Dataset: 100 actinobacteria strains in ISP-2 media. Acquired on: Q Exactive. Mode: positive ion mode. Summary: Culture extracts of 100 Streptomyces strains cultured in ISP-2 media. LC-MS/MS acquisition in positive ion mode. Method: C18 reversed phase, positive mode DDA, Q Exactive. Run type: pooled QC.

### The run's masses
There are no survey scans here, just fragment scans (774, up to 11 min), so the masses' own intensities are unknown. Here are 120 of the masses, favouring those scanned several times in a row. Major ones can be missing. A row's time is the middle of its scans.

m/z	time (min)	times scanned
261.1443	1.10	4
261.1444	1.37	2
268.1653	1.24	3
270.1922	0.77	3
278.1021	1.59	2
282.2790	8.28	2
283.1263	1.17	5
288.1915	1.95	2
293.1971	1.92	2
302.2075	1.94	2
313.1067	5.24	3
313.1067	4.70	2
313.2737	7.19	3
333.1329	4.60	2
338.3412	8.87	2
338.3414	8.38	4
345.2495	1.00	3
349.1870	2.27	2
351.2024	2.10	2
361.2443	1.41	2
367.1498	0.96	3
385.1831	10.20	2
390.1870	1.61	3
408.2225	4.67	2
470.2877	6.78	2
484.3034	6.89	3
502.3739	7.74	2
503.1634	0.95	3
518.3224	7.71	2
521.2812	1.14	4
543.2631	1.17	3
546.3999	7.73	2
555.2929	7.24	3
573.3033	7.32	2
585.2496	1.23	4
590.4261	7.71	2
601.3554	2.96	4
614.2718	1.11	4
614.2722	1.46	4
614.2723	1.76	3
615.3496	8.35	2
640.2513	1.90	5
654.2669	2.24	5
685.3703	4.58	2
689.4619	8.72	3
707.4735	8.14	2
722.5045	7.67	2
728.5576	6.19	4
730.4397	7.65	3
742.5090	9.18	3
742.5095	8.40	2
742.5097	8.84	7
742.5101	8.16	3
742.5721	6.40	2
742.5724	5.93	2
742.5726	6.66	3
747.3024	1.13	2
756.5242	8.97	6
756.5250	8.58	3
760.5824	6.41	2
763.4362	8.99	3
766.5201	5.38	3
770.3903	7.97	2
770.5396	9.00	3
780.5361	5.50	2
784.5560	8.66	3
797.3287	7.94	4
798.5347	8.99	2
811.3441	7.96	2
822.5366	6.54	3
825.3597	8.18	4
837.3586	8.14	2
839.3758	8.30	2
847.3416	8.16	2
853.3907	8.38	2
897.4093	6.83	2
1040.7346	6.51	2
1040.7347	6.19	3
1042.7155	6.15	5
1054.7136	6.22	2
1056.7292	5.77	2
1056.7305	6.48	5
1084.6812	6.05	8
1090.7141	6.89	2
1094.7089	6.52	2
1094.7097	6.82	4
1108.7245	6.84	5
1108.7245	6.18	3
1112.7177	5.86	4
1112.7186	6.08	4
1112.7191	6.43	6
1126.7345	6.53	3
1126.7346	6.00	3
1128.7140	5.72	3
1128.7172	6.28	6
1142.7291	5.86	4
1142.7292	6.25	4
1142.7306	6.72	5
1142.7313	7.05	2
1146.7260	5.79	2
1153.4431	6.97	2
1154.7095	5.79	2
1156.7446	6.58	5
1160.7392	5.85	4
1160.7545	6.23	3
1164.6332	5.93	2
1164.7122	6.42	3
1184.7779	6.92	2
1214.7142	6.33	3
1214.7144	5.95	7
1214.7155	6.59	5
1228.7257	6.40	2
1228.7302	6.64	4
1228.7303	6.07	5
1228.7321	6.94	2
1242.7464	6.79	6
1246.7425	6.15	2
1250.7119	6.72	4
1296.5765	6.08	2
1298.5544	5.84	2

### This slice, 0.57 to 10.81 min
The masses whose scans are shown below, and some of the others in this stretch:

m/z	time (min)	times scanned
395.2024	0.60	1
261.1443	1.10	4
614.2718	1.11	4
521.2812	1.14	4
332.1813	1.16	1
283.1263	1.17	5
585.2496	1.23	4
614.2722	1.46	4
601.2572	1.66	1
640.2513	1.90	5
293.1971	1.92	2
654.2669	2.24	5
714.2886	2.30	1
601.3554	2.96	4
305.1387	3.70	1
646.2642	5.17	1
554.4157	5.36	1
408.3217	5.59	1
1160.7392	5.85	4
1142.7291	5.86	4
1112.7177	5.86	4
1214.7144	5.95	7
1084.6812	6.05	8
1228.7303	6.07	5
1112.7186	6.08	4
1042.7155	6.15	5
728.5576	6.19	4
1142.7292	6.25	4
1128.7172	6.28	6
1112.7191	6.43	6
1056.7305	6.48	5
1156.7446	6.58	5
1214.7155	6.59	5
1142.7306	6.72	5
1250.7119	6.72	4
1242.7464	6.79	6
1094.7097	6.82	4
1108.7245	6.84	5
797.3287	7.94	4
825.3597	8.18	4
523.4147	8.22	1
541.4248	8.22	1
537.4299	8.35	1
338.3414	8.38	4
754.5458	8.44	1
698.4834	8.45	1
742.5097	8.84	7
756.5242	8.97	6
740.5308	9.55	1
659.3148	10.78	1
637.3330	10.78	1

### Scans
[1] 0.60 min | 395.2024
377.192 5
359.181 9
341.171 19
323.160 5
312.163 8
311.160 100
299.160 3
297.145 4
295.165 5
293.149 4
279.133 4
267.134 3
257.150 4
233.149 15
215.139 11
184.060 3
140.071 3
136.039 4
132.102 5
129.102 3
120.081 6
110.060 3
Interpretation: C16H31N2O9+; most likely C16H30N2O9 as [M+H]+. No structure assigned. Class: Carboxylic acids and derivatives.
Peak assignments:
- 120.081 C8H10N+
- 132.102 C6H14NO2+
- 136.039 C7H6NO2+
- 215.139 C10H19N2O3+ loss of C6H12O6
- 233.149 C10H21N2O4+ loss of C6H10O5
- 279.133 C14H19N2O4+
- 295.165 C15H23N2O4+
- 297.145 C14H21N2O5+
- 311.160 C15H23N2O5+
- 323.160 C16H23N2O5+
- 341.171 C16H25N2O6+ loss of 3 H2O
- 359.181 C16H27N2O7+ loss of 2 H2O
- 377.192 C16H29N2O8+ loss of H2O

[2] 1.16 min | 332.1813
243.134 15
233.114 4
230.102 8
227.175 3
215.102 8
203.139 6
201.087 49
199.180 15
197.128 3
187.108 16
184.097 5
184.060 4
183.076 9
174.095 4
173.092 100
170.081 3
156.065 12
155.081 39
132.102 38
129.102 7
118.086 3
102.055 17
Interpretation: C14H26N3O6+; most likely C14H25N3O6 as [M+H]+. No structure assigned.
Peak assignments:
- 102.055 C4H8NO2+
- 129.102 C6H13N2O+
- 132.102 C6H14NO2+
- 155.081 C7H11N2O2+ loss of C7H15NO4
- 156.065 C7H10NO3+ loss of C7H16N2O3
- 173.092 C7H13N2O3+ loss of C7H13NO3
- 183.076 C8H11N2O3+ loss of C6H15NO3
- 184.060 C8H10NO4+ loss of C6H16N2O2
- 184.097 C9H14NO3+ loss of C5H12N2O3
- 187.108 C8H15N2O3+ loss of C6H11NO3
- 199.180 C11H23N2O+ loss of C3H3NO5
- 201.087 C8H13N2O4+ loss of C6H13NO2
- 203.139 C9H19N2O3+ loss of C5H7NO3
- 215.102 C9H15N2O4+ loss of C5H11NO2
- 230.102 C10H16NO5+ loss of C4H10N2O
- 233.114 C9H17N2O5+ loss of C5H9NO
- 243.134 C11H19N2O4+ loss of C3H7NO2

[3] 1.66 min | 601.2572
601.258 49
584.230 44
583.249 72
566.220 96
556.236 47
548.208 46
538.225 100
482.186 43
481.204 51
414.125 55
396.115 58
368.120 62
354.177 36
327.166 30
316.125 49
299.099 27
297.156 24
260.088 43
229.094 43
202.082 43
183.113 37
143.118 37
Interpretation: C23H37N8O11+; most likely C23H36N8O11 as [M+H]+. No structure assigned.
Peak assignments:
- 143.118 C7H15N2O+
- 183.113 C9H15N2O2+
- 202.082 C7H12N3O4+
- 260.088 C9H14N3O6+
- 297.156 C13H21N4O4+
- 299.099 C11H15N4O6+
- 316.125 C11H18N5O6+
- 327.166 C14H23N4O5+
- 368.120 C14H18N5O7+
- 396.115 C15H18N5O8+
- 414.125 C15H20N5O9+ loss of C8H17N3O2
- 481.204 C20H29N6O8+ loss of C3H8N2O3
- 482.186 C18H26N8O8+•
- 538.225 C22H32N7O9+ loss of CH5NO2
- 548.208 C23H30N7O9+ loss of 2 H2O + NH3
- 556.236 C22H34N7O10+ loss of CH3NO
- 566.220 C23H32N7O10+ loss of H2O + NH3
- 584.230 C23H34N7O11+ loss of NH3
- 601.258 C23H37N8O11+ precursor

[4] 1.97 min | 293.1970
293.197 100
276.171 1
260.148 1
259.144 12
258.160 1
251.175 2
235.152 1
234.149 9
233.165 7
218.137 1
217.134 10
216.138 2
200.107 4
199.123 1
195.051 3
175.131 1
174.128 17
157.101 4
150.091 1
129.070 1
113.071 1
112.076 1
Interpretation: Tentative composition C15H25N4O2+.
Peak assignments:
- 112.076 C6H10NO+ loss of C9H15N3O
- 129.070 C10H9+ loss of C5H16N4O2
- 157.101 C12H13+ loss of C3H12N4O2
- 174.128 C12H16N+ loss of C3H9N3O2
- 199.123 C13H15N2+
- 200.107 C13H14NO+
- 216.138 C14H18NO+ loss of CH7N3O
- 217.134 C13H17N2O+ loss of C2H8N2O
- 233.165 C14H21N2O+ loss of CH4N2O
- 234.149 C14H20NO2+ loss of CH5N3
- 251.175 C14H23N2O2+ loss of CH2N2
- 258.160 C15H20N3O+ loss of H2O + NH3
- 276.171 C15H22N3O2+ loss of NH3
- 293.197 C15H25N4O2+ precursor

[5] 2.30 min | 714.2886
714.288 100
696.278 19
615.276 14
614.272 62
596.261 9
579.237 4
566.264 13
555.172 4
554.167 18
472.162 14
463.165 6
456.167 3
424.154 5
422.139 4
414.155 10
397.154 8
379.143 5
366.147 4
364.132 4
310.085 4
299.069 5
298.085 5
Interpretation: Formula only (level 4): C33H40FN7O10, [M+H]+.
Peak assignments:
- 298.085 C13H9FN7O+
- 299.069 C13H8FN6O2+
- 310.085 C14H9FN7O+
- 366.147 C18H17FN7O+
- 397.154 C25H21N2O3+
- 554.167 C26H25FN5O8+ loss of C7H16N2O2
- 696.278 C33H39FN7O9+ loss of H2O
- 714.288 C33H41FN7O10+ precursor

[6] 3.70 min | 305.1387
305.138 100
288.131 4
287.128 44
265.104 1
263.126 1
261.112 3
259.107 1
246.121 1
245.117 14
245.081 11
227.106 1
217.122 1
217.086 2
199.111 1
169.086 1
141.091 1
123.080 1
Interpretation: C17H21O5+; most likely C17H20O5 as [M+H]+. No structure assigned.
Peak assignments:
- 217.086 C13H13O3+ loss of C4H8O2
- 245.081 C14H13O4+ loss of C3H8O
- 245.117 C15H17O3+ loss of C2H4O2
- 261.112 C15H17O4+ loss of C2H4O
- 287.128 C17H19O4+ loss of H2O
- 305.138 C17H21O5+ precursor

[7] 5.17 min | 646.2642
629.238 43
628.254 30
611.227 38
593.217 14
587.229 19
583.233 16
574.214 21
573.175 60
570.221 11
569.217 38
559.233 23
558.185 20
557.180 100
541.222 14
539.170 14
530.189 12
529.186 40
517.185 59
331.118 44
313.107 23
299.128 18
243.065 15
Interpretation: Tentative composition C36H40NO10+.
Peak assignments:
- 243.065 C14H11O4+
- 299.128 C18H19O4+
- 313.107 C18H17O5+
- 331.118 C18H19O6+
- 517.185 C30H29O8+ loss of C6H11NO2
- 529.186 C31H29O8+ loss of C5H11NO2
- 541.222 C33H33O7+ loss of C3H7NO3
- 557.180 C32H29O9+ loss of C4H11NO
- 559.233 C33H35O8+ loss of C3H5NO2
- 569.217 C34H33O8+ loss of C2H7NO2
- 573.175 C32H29O10+ loss of C4H11N
- 583.233 C35H35O8+ loss of CH5NO2
- 593.217 C36H33O8+ loss of 2 H2O + NH3
- 611.227 C36H35O9+ loss of H2O + NH3
- 628.254 C36H38NO9+ loss of H2O
- 629.238 C36H37O10+ loss of NH3

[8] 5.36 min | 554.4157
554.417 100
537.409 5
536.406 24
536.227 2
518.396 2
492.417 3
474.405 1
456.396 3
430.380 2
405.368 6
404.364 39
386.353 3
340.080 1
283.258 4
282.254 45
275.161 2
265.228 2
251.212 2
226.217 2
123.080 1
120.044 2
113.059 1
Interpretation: Formula C30H55N3O6 ([M+H]+), rings plus double bonds: 5. No structure assigned.
Peak assignments:
- 226.217 C14H28NO+
- 265.228 C16H29N2O+
- 282.254 C16H32N3O+
- 386.353 C25H44N3+ loss of C5H12O6
- 404.364 C25H46N3O+ loss of C5H10O5
- 430.380 C27H48N3O+ loss of C3H8O5
- 456.396 C29H50N3O+
- 492.417 C29H54N3O3+ loss of CH2O3
- 518.396 C30H52N3O4+ loss of 2 H2O
- 536.406 C30H54N3O5+ loss of H2O
- 554.417 C30H56N3O6+ precursor

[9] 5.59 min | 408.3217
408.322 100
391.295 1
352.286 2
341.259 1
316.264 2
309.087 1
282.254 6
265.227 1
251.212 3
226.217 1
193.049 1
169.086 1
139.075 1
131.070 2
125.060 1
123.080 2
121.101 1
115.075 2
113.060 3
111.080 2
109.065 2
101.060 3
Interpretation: Composition C23H42N3O3+; not identified further.
Ranked candidates for C23H41N3O3 [M+H]+:
- C=C(C1CCCCC1)C1CCC(C)(O)C2CC(O)C(O)(CCNC(=N)NC)C2C1 13%
- CNC(=N)NCCC1(O)CCC2C1CC(C1(C3CCCCC3)CO1)CCC2(C)O (in silico) 3%
- something else 84%
Peak assignments:
- 101.060 C5H9O2+
- 109.065 C7H9O+
- 111.080 C7H11O+
- 113.060 C6H9O2+
- 115.075 C6H11O2+
- 121.101 C9H13+
- 123.080 C8H11O+
- 125.060 C7H9O2+
- 131.070 C6H11O3+
- 139.075 C8H11O2+
- 169.086 C9H13O3+
- 226.217 C14H28NO+ loss of C9H14N2O2
- 251.212 C15H27N2O+ loss of C8H15NO2
- 265.227 C16H29N2O+ loss of C7H13NO2
- 282.254 C16H32N3O+ loss of C7H10O2
- 316.264 C21H34NO+ loss of C2H8N2O2
- 341.259 C22H33N2O+
- 391.295 C23H39N2O3+ loss of NH3
- 408.322 C23H42N3O3+ precursor

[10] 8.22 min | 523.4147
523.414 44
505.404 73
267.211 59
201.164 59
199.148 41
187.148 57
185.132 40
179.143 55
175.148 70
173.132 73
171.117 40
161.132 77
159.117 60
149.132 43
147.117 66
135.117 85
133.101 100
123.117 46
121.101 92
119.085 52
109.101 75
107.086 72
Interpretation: Level 3: related to the [M+H]+ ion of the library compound, CC(=CCCC(C)C1CCC2(C)C3=CCC4C(C)(C)C(=O)CCC4(C)C3CCC12C)C(=O)O, with +C5H8 (+68.0626 Da). That gives C35H54O3 ([M+H]+). Treat the relationship as a lead only.
Peak assignments:
- 107.086 C8H11+
- 109.101 C8H13+
- 119.085 C9H11+
- 121.101 C9H13+
- 123.117 C9H15+
- 133.101 C10H13+
- 135.117 C10H15+
- 147.117 C11H15+
- 149.132 C11H17+
- 159.117 C12H15+
- 161.132 C12H17+
- 171.117 C13H15+
- 173.132 C13H17+
- 175.148 C13H19+
- 179.143 C12H19O+
- 187.148 C14H19+
- 199.148 C15H19+
- 201.164 C15H21+
- 267.211 C20H27+
- 505.404 C35H53O2+ loss of H2O
- 523.414 C35H55O3+ precursor

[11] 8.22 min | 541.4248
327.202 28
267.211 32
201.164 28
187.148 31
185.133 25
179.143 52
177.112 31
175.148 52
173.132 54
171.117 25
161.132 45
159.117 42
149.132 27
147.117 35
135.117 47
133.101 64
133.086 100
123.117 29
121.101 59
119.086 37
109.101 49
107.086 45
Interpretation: Tentative composition C35H57O4+.
Peak assignments:
- 107.086 C8H11+
- 109.101 C8H13+
- 119.086 C9H11+
- 121.101 C9H13+
- 123.117 C9H15+
- 133.101 C10H13+
- 135.117 C10H15+
- 147.117 C11H15+
- 149.132 C11H17+
- 159.117 C12H15+
- 161.132 C12H17+
- 171.117 C13H15+
- 173.132 C13H17+
- 175.148 C13H19+
- 179.143 C12H19O+
- 185.133 C14H17+
- 187.148 C14H19+
- 201.164 C15H21+
- 267.211 C20H27+

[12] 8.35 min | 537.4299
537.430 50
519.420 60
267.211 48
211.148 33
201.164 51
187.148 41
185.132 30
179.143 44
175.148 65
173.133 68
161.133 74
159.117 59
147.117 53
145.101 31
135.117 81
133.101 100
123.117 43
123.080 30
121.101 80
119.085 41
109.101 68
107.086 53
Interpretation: C36H57O3+; most likely C36H56O3 as [M+H]+. No structure assigned.
Peak assignments:
- 107.086 C8H11+
- 109.101 C8H13+
- 119.085 C9H11+
- 121.101 C9H13+
- 123.080 C8H11O+
- 123.117 C9H15+
- 133.101 C10H13+
- 135.117 C10H15+
- 145.101 C11H13+
- 147.117 C11H15+
- 159.117 C12H15+
- 161.133 C12H17+
- 173.133 C13H17+
- 175.148 C13H19+
- 179.143 C12H19O+
- 185.132 C14H17+
- 187.148 C14H19+
- 201.164 C15H21+
- 211.148 C16H19+
- 267.211 C20H27+
- 519.420 C36H55O2+ loss of H2O
- 537.430 C36H57O3+ precursor

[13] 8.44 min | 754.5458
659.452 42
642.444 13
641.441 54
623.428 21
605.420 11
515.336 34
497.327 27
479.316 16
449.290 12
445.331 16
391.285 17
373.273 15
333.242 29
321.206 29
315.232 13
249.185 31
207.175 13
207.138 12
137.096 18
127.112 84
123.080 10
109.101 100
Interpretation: C42H76NO10+; most likely C42H72O10 as [M+NH4]+. No structure assigned.
Peak assignments:
- 109.101 C8H13+
- 123.080 C8H11O+
- 127.112 C8H15O+
- 137.096 C9H13O+
- 207.138 C13H19O2+
- 207.175 C14H23O+
- 249.185 C16H25O2+
- 315.232 C21H31O2+
- 321.206 C19H29O4+
- 333.242 C21H33O3+
- 373.273 C24H37O3+
- 391.285 C24H39O4+
- 445.331 C28H45O4+
- 449.290 C26H41O6+
- 641.441 C39H61O7+
- 659.452 C39H63O8+

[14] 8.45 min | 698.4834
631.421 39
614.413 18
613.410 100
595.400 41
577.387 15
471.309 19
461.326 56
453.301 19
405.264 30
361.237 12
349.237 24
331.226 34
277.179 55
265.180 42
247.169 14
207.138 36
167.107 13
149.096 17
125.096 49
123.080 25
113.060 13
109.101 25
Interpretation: C38H68NO10+; most likely C38H64O10 as [M+NH4]+. No structure assigned.
Peak assignments:
- 109.101 C8H13+
- 113.060 C6H9O2+
- 123.080 C8H11O+
- 125.096 C8H13O+
- 149.096 C10H13O+
- 167.107 C10H15O2+
- 207.138 C13H19O2+
- 247.169 C16H23O2+
- 265.180 C16H25O3+
- 277.179 C17H25O3+
- 331.226 C21H31O3+
- 349.237 C21H33O4+
- 361.237 C22H33O4+
- 405.264 C24H37O5+
- 461.326 C28H45O5+
- 595.400 C37H55O6+
- 613.410 C37H57O7+
- 631.421 C37H59O8+

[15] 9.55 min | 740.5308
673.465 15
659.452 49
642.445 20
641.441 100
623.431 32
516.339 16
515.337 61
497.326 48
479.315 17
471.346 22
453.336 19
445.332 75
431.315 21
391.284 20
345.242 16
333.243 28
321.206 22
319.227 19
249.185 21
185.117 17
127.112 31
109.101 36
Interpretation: C41H74NO10+; most likely C41H70O10 as [M+NH4]+. No structure assigned.
Peak assignments:
- 109.101 C8H13+
- 127.112 C8H15O+
- 185.117 C10H17O3+
- 249.185 C16H25O2+
- 319.227 C20H31O3+
- 321.206 C19H29O4+
- 333.243 C21H33O3+
- 345.242 C22H33O3+
- 391.284 C24H39O4+
- 431.315 C27H43O4+
- 445.332 C28H45O4+
- 623.431 C39H59O6+
- 641.441 C39H61O7+
- 659.452 C39H63O8+

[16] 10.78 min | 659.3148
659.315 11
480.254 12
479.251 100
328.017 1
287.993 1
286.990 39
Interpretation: Level 4: C23H49F2N4O15+.

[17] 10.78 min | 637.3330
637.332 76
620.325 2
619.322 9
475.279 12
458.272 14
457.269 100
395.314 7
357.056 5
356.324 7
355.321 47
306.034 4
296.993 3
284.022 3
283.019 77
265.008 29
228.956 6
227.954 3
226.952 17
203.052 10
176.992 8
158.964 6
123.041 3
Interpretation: A weak lead: LPI 19:0, C28H55O12P, [M+Na]+.
Peak assignments:
- 176.992 C3H7NaO5P+
- 203.052 C6H12NaO6+
- 265.008 C6H11NaO8P+
- 283.019 C6H13NaO9P+
- 355.321 C22H43O3+
- 357.056 C9H19NaO11P+
- 395.314 C22H44NaO4+
- 457.269 C22H43NaO6P+ loss of C6H12O6
- 475.279 C22H45NaO7P+ loss of C6H10O5
- 619.322 C28H53NaO11P+ loss of H2O
- 637.332 C28H55NaO12P+ precursor

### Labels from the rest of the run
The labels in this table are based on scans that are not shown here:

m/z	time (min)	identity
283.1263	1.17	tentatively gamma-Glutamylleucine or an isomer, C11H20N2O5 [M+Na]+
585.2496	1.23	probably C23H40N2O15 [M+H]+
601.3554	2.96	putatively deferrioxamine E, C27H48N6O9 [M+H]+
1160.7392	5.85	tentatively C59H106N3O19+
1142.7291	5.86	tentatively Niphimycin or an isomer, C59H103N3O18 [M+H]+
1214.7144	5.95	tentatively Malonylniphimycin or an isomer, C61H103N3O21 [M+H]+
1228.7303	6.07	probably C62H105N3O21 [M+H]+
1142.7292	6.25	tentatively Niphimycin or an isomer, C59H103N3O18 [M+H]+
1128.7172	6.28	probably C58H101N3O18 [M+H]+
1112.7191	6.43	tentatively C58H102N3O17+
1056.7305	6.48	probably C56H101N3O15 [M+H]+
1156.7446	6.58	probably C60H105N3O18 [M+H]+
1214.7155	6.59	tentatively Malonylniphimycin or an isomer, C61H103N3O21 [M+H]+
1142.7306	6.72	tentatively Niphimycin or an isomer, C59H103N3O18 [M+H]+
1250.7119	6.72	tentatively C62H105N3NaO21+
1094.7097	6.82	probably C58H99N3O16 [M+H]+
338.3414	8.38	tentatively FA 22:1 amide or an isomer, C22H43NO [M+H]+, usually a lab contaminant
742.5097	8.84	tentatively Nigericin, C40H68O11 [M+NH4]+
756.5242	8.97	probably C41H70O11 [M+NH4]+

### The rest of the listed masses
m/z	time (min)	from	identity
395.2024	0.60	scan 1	probably C16H30N2O9 [M+H]+
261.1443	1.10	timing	probably [M+H]+ of the molecule that gives 283.1263 (tentatively gamma-Glutamylleucine or an isomer)
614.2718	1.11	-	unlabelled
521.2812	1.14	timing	probably [2M+H]+ of the molecule that gives 283.1263 (tentatively gamma-Glutamylleucine or an isomer)
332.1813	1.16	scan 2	probably C14H25N3O6 [M+H]+
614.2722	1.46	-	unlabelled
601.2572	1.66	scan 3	probably C23H36N8O11 [M+H]+
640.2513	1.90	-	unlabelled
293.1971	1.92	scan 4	tentatively C15H25N4O2+
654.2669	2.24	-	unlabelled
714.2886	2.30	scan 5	probably C33H40FN7O10 [M+H]+
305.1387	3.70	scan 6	probably C17H20O5 [M+H]+
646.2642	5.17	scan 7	tentatively C36H40NO10+
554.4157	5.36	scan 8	probably C30H55N3O6 [M+H]+
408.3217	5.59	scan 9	C23H42N3O3+
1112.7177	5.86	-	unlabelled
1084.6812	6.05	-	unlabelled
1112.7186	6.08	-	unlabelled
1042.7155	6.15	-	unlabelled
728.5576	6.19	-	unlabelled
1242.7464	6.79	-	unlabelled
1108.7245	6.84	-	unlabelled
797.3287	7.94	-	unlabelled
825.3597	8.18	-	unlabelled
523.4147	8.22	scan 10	probably C35H54O3 [M+H]+
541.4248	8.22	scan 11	tentatively C35H57O4+
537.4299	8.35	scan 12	probably C36H56O3 [M+H]+
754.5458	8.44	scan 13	probably C42H72O10 [M+NH4]+
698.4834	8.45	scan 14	probably C38H64O10 [M+NH4]+
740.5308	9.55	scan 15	probably C41H70O10 [M+NH4]+
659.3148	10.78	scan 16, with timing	C23H49F2N4O15+, though it may just be [M+2Na-H]+ of the molecule that gives 637.3330 (tentatively LPI 19:0)
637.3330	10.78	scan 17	tentatively LPI 19:0, C28H55O12P [M+Na]+

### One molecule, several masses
- At 1.17 min, 3 masses probably come from one molecule, tentatively gamma-Glutamylleucine or an isomer (C11H20N2O5): 283.1263 [M+Na]+, 261.1443 [M+H]+ and 521.2812 [2M+H]+.